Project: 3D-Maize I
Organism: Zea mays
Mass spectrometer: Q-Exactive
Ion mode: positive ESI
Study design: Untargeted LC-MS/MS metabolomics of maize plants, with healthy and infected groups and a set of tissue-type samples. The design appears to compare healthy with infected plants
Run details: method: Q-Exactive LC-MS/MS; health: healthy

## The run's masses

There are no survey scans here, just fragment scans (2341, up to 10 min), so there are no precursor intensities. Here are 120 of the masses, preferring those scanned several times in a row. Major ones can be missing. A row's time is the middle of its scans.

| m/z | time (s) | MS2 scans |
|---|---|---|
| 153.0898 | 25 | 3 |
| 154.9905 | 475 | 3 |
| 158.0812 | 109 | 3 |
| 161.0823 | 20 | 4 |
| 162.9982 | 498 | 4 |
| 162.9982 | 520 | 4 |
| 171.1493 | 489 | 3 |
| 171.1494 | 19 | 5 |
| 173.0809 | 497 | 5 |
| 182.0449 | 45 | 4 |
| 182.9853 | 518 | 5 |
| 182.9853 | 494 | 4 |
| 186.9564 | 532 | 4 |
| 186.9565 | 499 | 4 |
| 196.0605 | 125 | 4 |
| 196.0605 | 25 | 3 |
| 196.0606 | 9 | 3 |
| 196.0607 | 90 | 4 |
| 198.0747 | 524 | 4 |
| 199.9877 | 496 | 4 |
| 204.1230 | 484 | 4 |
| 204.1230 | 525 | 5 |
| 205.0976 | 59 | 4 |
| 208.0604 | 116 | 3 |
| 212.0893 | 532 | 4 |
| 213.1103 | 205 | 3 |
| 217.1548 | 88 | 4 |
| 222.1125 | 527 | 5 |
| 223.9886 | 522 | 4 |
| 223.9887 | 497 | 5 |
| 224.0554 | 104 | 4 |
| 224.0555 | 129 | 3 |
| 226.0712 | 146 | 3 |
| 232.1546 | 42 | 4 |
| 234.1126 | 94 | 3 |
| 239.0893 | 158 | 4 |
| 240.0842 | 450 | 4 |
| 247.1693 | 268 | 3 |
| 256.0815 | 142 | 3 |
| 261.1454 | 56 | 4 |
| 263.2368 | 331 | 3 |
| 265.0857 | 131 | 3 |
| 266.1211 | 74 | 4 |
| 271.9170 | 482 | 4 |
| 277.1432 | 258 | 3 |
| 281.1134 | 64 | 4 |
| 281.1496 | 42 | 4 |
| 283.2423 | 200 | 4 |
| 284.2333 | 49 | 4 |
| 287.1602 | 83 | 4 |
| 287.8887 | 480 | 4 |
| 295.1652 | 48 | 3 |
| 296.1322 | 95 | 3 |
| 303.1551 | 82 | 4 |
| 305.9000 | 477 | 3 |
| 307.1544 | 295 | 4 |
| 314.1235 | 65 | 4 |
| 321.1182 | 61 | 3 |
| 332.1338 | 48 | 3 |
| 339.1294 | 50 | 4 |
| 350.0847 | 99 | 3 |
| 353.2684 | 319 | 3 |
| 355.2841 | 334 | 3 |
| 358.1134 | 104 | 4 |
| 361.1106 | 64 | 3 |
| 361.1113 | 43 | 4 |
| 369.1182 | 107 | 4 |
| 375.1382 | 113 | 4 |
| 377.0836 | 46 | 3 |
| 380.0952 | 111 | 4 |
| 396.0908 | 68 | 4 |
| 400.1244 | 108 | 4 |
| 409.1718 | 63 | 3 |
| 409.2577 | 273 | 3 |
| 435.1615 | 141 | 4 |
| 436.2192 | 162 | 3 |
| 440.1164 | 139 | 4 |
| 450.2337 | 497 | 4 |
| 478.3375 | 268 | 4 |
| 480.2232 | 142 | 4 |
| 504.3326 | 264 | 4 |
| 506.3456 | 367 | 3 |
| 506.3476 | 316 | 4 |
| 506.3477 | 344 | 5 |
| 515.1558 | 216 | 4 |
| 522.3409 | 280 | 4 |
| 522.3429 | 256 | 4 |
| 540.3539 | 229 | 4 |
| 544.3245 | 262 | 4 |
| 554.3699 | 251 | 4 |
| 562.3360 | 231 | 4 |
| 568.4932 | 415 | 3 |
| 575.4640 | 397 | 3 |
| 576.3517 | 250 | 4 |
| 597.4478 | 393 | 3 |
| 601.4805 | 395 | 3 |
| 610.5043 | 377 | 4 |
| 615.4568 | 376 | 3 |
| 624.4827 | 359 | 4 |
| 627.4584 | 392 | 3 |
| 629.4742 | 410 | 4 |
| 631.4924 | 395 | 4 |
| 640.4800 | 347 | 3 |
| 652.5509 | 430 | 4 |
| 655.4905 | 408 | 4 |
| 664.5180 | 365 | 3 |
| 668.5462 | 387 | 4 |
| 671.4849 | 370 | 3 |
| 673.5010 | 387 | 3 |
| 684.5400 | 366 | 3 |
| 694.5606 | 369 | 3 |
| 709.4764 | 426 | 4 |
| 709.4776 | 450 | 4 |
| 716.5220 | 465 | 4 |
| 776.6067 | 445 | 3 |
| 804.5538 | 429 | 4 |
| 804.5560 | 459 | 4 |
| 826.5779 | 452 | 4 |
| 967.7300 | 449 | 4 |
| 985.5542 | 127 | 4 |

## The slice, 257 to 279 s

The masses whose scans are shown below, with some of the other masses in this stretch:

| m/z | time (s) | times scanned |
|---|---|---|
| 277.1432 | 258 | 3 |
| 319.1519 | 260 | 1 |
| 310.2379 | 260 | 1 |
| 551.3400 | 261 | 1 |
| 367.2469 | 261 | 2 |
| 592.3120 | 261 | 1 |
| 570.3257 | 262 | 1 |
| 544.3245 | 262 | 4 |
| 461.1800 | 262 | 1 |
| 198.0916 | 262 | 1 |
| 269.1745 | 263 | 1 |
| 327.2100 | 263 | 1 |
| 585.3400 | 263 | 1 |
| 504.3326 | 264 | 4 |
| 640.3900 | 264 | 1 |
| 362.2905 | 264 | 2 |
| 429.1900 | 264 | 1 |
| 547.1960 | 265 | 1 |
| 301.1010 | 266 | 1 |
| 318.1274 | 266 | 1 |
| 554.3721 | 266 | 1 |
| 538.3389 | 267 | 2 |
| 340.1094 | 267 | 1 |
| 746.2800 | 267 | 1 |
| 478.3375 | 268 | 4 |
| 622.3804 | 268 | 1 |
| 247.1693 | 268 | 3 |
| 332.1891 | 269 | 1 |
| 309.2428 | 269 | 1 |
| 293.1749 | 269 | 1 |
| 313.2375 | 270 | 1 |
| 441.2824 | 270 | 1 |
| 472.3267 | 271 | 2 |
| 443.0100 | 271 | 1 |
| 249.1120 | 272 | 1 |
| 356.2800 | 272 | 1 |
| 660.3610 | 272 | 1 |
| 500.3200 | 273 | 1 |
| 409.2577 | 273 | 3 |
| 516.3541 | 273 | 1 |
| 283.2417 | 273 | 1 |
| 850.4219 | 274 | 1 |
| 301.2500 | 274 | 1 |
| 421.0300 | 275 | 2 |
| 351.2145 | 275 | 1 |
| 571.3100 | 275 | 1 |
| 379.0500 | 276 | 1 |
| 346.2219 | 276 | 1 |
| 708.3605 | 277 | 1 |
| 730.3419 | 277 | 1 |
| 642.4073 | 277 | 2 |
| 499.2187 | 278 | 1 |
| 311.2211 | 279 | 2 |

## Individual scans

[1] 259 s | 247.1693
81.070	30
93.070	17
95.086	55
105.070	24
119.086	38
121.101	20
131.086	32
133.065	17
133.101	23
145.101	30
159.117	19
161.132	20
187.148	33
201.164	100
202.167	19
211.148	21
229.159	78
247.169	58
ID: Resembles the [M+H-H2O]+ spectrum of ilicic acid (C=C(C(=O)O)C1CCC2(C)CCCC(C)(O)C2C1, m/z 235.1693); the precursor differs by +C. That gives C16H23O2+. The formula is firmer than the structure.
Annotated peaks: 81.070 C6H9+ | 93.070 C7H9+ | 95.086 C7H11+ | 105.070 C8H9+ | 119.086 C9H11+ | 131.086 C10H11+ | 133.065 C9H9O+ | 133.101 C10H13+ | 145.101 C11H13+ | 159.117 C12H15+ | 161.132 C12H17+ | 187.148 C14H19+ | 201.164 C15H21+ | 211.148 C16H19+ | 229.159 C16H21O+ | 247.169 C16H23O2+ precursor

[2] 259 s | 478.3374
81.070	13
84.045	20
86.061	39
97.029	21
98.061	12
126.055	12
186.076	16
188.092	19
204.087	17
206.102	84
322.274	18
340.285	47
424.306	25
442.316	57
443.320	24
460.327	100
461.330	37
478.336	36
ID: Likely formula C24H47NO8 ([M+H]+, ion C24H48NO8+).
Annotated peaks: 81.070 C6H9+ | 84.045 C4H6NO+ | 86.061 C4H8NO+ | 97.029 C5H5O2+ | 98.061 C5H8NO+ | 126.055 C6H8NO2+ | 186.076 C8H12NO4+ | 188.092 C8H14NO4+ | 204.087 C8H14NO5+ | 206.102 C8H16NO5+ | 340.285 C20H38NO3+ | 424.306 C24H42NO5+ | 442.316 C24H44NO6+ | 460.327 C24H46NO7+ | 478.336 C24H48NO8+ precursor

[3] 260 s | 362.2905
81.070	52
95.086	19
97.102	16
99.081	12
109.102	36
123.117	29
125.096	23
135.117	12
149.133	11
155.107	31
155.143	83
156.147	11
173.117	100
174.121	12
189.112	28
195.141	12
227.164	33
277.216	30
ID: Tentatively the lipid FA 19:1;O3 (C19H36O5, [M+NH4]+).
Annotated peaks: 81.070 C6H9+ | 95.086 C7H11+ | 97.102 C7H13+ | 99.081 C6H11O+ | 109.102 C8H13+ | 125.096 C8H13O+ | 135.117 C10H15+ | 149.133 C11H17+ | 155.107 C9H15O2+ | 155.143 C10H19O+ | 173.117 C9H17O3+ | 189.112 C9H17O4+ | 277.216 C18H29O2+

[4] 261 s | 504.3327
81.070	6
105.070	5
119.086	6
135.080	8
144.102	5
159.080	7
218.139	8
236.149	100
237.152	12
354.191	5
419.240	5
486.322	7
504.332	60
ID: Ion formula C29H46NO6+; adduct and structure open.
Annotated peaks: 81.070 C6H9+ | 105.070 C8H9+ | 119.086 C9H11+ | 135.080 C9H11O+ | 144.102 C7H14NO2+ | 159.080 C11H11O+ | 218.139 C10H20NO4+ | 236.149 C10H22NO5+ | 354.191 C18H28NO6+ | 486.322 C29H44NO5+ | 504.332 C29H46NO6+ precursor

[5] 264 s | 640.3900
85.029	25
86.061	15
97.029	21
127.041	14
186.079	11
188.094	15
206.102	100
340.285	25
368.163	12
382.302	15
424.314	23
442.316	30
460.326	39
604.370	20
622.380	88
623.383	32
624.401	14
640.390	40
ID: Likely formula C30H57NO13 ([M+H]+, ion C30H58NO13+).
Possible structures for C30H57NO13 [M+H]+ (probability): CCCCCCCCCCCCC(O)C=CC(O)C(N)C(O)C1OC(CO)C(OC2OC(CO)C(O)C(O)C2O)C(O)C1O: 0.08 | CCCCCCCCCCCCCC=CC(O)C(N)C(O)C1(CO)OC(OC2C(CO)OC(O)C(O)C2O)C(O)C(O)C1O: 0.06 | something else: 0.86
Annotated peaks: 85.029 C4H5O2+ | 97.029 C5H5O2+ | 206.102 C8H16NO5+ | 340.285 C20H38NO3+ | 442.316 C24H44NO6+ | 604.370 C30H54NO11+ | 622.380 C30H56NO12+ | 640.390 C30H58NO13+ precursor

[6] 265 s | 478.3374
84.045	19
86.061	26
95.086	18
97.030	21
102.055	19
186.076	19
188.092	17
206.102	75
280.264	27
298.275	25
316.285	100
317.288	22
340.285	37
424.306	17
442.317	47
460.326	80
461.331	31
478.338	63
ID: Likely formula C24H47NO8 ([M+H]+, ion C24H48NO8+). This scan alone may not settle the call.
Annotated peaks: 84.045 C4H6NO+ | 86.061 C4H8NO+ | 95.086 C7H11+ | 102.055 C4H8NO2+ | 186.076 C8H12NO4+ | 188.092 C8H14NO4+ | 206.102 C8H16NO5+ | 280.264 C18H34NO+ | 298.275 C18H36NO2+ | 316.285 C18H38NO3+ | 340.285 C20H38NO3+ | 424.306 C24H42NO5+ | 442.317 C24H44NO6+ | 460.326 C24H46NO7+ | 478.338 C24H48NO8+ precursor

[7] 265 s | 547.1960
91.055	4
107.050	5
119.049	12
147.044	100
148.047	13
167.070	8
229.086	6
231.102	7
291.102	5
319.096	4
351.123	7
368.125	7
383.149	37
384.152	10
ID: Likely formula C31H30O9 ([M+H]+, ion C31H31O9+).
Annotated peaks: 91.055 C7H7+ | 107.050 C7H7O+ | 119.049 C8H7O+ | 147.044 C9H7O2+ | 167.070 C9H11O3+ | 229.086 C14H13O3+ | 231.102 C14H15O3+ | 291.102 C19H15O3+ | 319.096 C20H15O4+ | 351.123 C21H19O5+ | 383.149 C22H23O6+

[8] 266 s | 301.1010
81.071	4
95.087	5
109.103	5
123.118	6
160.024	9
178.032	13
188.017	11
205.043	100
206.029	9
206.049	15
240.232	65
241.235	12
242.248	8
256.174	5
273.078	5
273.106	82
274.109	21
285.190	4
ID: Tentative composition C16H17N2O2S+.
Annotated peaks: 178.032 C9H8NOS+ | 188.017 C10H6NOS+ | 205.043 C10H9N2OS+ | 273.106 C15H17N2OS+

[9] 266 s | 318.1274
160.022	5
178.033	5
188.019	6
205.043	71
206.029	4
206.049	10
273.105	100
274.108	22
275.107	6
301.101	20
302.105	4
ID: Precursor loses NH3 to 301.101. Candidate ion formulas, none certain: C16H20N3O2S+ 0.92; C10H21N3NaO7+ 0.08. Top candidate: [M+H]+ of C16H19N3O2S. Under C16H20N3O2S+: fragments: 301.101 C16H17N2O2S+, 273.105 C15H17N2OS+, 205.043 C10H9N2OS+, 178.033 C9H8NOS+, 160.022 C9H6NS+. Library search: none.

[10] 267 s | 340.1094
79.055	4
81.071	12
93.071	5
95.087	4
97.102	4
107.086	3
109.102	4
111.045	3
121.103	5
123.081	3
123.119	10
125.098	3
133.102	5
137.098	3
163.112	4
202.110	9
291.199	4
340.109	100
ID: Small ions: 123.081 C8H11O+, 111.045 C6H7O2+, 107.086 C8H11+. No confident formula. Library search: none.

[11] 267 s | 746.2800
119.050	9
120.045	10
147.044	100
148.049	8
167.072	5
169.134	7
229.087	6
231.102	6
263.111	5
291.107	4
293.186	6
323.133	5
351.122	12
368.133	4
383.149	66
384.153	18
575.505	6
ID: Likely formula C40H40O13 ([M+NH4]+, ion C40H44NO13+).
Annotated peaks: 119.050 C8H7O+ | 147.044 C9H7O2+ | 229.087 C14H13O3+ | 231.102 C14H15O3+ | 323.133 C13H23O9+ | 383.149 C22H23O6+

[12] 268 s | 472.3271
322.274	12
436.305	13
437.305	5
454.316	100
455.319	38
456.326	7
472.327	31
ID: Tentative composition C25H46NO7+.
Annotated peaks: 322.274 C20H36NO2+ | 436.305 C25H42NO5+ | 454.316 C25H44NO6+ | 472.327 C25H46NO7+ precursor

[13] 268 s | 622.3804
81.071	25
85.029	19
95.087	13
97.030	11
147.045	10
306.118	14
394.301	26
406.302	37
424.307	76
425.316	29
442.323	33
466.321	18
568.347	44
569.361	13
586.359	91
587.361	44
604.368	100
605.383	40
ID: Appears at about the same time as scan 5, and together they fit one molecule, C30H57NO13, as [M+H]+ there and [M+H-H2O]+ here. So this ion is probably C30H56NO12+.
Annotated peaks: 85.029 C4H5O2+ | 95.087 C7H11+ | 97.030 C5H5O2+ | 147.045 C9H7O2+ | 306.118 C12H20NO8+ | 424.307 C24H42NO5+ | 586.359 C30H52NO10+ | 604.368 C30H54NO11+

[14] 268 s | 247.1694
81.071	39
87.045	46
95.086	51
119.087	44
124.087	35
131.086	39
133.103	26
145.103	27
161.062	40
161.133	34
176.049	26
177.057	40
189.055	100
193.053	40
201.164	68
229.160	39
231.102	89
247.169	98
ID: Ion formula C16H23O2+; adduct and structure open. Much of the strong signal is not assigned to this ion.

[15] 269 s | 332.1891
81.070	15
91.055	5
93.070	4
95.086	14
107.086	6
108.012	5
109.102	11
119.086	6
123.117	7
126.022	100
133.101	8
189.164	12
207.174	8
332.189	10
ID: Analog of FA 18:2 amide of taurine; mass difference -56.0626, -C4H8. Formula C16H29NO4S, [M+H]+. Suggests C4H8 fewer (shorter chain).
Annotated peaks: 81.070 C6H9+ | 91.055 C7H7+ | 93.070 C7H9+ | 95.086 C7H11+ | 107.086 C8H11+ | 108.012 C2H6NO2S+ | 109.102 C8H13+ | 119.086 C9H11+ | 126.022 C2H8NO3S+ | 133.101 C10H13+ | 189.164 C14H21+ | 207.174 C14H23O+ | 332.189 C16H30NO4S+ precursor

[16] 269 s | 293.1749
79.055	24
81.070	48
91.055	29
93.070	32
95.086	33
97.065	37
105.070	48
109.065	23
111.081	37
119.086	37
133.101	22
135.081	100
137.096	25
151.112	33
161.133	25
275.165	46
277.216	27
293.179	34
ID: Ion formula C17H25O4+; adduct and structure open.
Annotated peaks: 79.055 C6H7+ | 81.070 C6H9+ | 91.055 C7H7+ | 93.070 C7H9+ | 95.086 C7H11+ | 97.065 C6H9O+ | 105.070 C8H9+ | 109.065 C7H9O+ | 111.081 C7H11O+ | 119.086 C9H11+ | 133.101 C10H13+ | 135.081 C9H11O+ | 137.096 C9H13O+ | 151.112 C10H15O+ | 161.133 C12H17+ | 275.165 C17H23O3+

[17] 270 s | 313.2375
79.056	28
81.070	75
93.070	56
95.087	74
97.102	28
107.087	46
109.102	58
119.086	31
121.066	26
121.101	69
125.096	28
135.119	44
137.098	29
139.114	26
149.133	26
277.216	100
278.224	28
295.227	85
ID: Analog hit: FA 18:2;O3 | [M+H-H2O]+ | delta +2.0157 | +H2. That gives C18H33O4+. The formula is firmer than the structure.
Annotated peaks: 81.070 C6H9+ | 93.070 C7H9+ | 97.102 C7H13+ | 109.102 C8H13+ | 119.086 C9H11+ | 125.096 C8H13O+ | 149.133 C11H17+ | 277.216 C18H29O2+ | 295.227 C18H31O3+

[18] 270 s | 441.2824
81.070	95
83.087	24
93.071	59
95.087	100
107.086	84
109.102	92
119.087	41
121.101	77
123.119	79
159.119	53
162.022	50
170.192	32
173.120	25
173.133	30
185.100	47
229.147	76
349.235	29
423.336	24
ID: Small ions: 173.133 C13H17+, 109.102 C8H13+, 107.086 C8H11+, 81.070 C6H9+. No confident formula. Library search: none.

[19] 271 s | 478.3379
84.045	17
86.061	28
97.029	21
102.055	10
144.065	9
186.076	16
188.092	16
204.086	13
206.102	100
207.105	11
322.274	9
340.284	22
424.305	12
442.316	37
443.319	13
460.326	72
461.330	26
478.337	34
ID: Likely formula C24H47NO8 ([M+H]+, ion C24H48NO8+).
Annotated peaks: 84.045 C4H6NO+ | 86.061 C4H8NO+ | 97.029 C5H5O2+ | 102.055 C4H8NO2+ | 144.065 C6H10NO3+ | 186.076 C8H12NO4+ | 188.092 C8H14NO4+ | 204.086 C8H14NO5+ | 206.102 C8H16NO5+ | 340.284 C20H38NO3+ | 424.305 C24H42NO5+ | 442.316 C24H44NO6+ | 460.326 C24H46NO7+ | 478.337 C24H48NO8+ precursor

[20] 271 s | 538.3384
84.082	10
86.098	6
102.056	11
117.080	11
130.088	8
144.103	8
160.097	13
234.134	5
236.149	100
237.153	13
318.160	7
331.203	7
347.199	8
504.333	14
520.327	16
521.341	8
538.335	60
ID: Small ions: 160.097 C7H14NO3+. No confident formula. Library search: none.

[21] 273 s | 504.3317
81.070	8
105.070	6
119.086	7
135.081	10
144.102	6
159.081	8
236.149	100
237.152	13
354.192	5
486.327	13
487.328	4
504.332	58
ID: Ion formula C29H46NO6+; adduct and structure open.
Annotated peaks: 81.070 C6H9+ | 105.070 C8H9+ | 119.086 C9H11+ | 135.081 C9H11O+ | 144.102 C7H14NO2+ | 159.081 C11H11O+ | 236.149 C10H22NO5+ | 354.192 C18H28NO6+ | 504.332 C29H46NO6+ precursor

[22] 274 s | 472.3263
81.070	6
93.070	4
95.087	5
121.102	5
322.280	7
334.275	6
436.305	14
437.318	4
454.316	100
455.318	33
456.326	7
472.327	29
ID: Tentative composition C25H46NO7+.
Annotated peaks: 81.070 C6H9+ | 93.070 C7H9+ | 334.275 C21H36NO2+ | 436.305 C25H42NO5+ | 454.316 C25H44NO6+ | 472.327 C25H46NO7+ precursor

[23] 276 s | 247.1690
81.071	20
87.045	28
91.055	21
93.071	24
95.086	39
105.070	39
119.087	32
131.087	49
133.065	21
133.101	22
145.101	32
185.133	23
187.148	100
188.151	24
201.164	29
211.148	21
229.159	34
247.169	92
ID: Ion formula C16H23O2+; adduct and structure open.
Annotated peaks: 81.071 C6H9+ | 87.045 C4H7O2+ | 91.055 C7H7+ | 95.086 C7H11+ | 105.070 C8H9+ | 133.065 C9H9O+ | 133.101 C10H13+ | 145.101 C11H13+ | 185.133 C14H17+ | 187.148 C14H19+ | 201.164 C15H21+ | 211.148 C16H19+ | 229.159 C16H21O+ | 247.169 C16H23O2+ precursor

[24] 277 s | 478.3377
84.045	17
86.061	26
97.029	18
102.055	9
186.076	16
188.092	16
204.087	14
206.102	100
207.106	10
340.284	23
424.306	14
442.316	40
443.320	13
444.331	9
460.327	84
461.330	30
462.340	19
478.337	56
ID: Likely formula C24H47NO8 ([M+H]+, ion C24H48NO8+).
Annotated peaks: 84.045 C4H6NO+ | 86.061 C4H8NO+ | 97.029 C5H5O2+ | 102.055 C4H8NO2+ | 186.076 C8H12NO4+ | 188.092 C8H14NO4+ | 204.087 C8H14NO5+ | 206.102 C8H16NO5+ | 340.284 C20H38NO3+ | 424.306 C24H42NO5+ | 442.316 C24H44NO6+ | 460.327 C24H46NO7+ | 478.337 C24H48NO8+ precursor

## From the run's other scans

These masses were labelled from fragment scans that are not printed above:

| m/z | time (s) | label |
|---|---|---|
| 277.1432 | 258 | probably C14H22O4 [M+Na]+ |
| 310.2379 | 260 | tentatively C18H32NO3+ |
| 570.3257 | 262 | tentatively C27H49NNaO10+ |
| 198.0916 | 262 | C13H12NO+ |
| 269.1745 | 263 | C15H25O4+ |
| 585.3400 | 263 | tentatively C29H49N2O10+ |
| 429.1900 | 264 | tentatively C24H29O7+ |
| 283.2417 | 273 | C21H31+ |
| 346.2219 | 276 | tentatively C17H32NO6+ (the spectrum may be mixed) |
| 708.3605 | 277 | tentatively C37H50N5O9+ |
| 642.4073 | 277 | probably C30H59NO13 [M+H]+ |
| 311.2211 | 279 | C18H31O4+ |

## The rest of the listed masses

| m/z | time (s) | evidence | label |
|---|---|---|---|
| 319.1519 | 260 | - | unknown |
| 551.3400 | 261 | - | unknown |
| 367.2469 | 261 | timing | probably [M+Na]+ of the molecule that gives 362.2905 (tentatively FA 19:1;O3) |
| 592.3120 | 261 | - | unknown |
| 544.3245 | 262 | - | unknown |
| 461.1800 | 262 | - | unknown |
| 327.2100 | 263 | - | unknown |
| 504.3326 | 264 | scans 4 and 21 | C29H46NO6+ |
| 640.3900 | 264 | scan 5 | probably C30H57NO13 [M+H]+ |
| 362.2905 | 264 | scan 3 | tentatively FA 19:1;O3, C19H36O5 [M+NH4]+ |
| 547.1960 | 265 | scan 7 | probably C31H30O9 [M+H]+ |
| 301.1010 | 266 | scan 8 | tentatively C16H17N2O2S+ |
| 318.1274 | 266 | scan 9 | unknown |
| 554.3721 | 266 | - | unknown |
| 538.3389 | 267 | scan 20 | unknown |
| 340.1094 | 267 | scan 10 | unknown |
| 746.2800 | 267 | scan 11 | probably C40H40O13 [M+NH4]+ |
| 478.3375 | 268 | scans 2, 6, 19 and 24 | probably C24H47NO8 [M+H]+ |
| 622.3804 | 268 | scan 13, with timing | probably [M+H-H2O]+ of the molecule that gives 640.3900 (C30H57NO13) |
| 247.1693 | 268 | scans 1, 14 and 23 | C16H23O2+ |
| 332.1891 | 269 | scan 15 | probably C16H29NO4S [M+H]+ |
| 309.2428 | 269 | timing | probably [M+H-2H2O]+ of the molecule that gives 362.2905 (tentatively FA 19:1;O3) |
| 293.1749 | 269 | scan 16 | C17H25O4+ |
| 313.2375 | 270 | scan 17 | C18H33O4+ |
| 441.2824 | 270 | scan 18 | unknown |
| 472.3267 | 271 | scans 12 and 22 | tentatively C25H46NO7+ |
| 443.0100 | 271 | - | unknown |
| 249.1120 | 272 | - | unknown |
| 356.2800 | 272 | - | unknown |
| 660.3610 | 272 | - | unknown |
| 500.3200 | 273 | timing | probably [M+Na]+ of the molecule that gives 478.3375 (C24H47NO8) |
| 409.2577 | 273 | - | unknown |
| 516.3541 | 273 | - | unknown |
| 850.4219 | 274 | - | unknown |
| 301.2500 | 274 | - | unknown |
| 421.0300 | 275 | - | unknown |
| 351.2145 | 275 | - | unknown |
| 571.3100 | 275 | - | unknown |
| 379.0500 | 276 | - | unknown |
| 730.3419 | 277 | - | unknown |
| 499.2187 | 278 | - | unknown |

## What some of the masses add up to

- At 264 s, 2 masses probably come from one molecule, C30H57NO13: 640.3900 [M+H]+ and 622.3804 [M+H-H2O]+.
- At 264 s, 3 masses probably come from one molecule, tentatively FA 19:1;O3 (C19H36O5): 362.2905 [M+NH4]+, 367.2469 [M+Na]+ and 309.2428 [M+H-2H2O]+.
- At 268 s, 2 masses probably come from one molecule, C24H47NO8: 478.3375 [M+H]+ and 500.3200 [M+Na]+.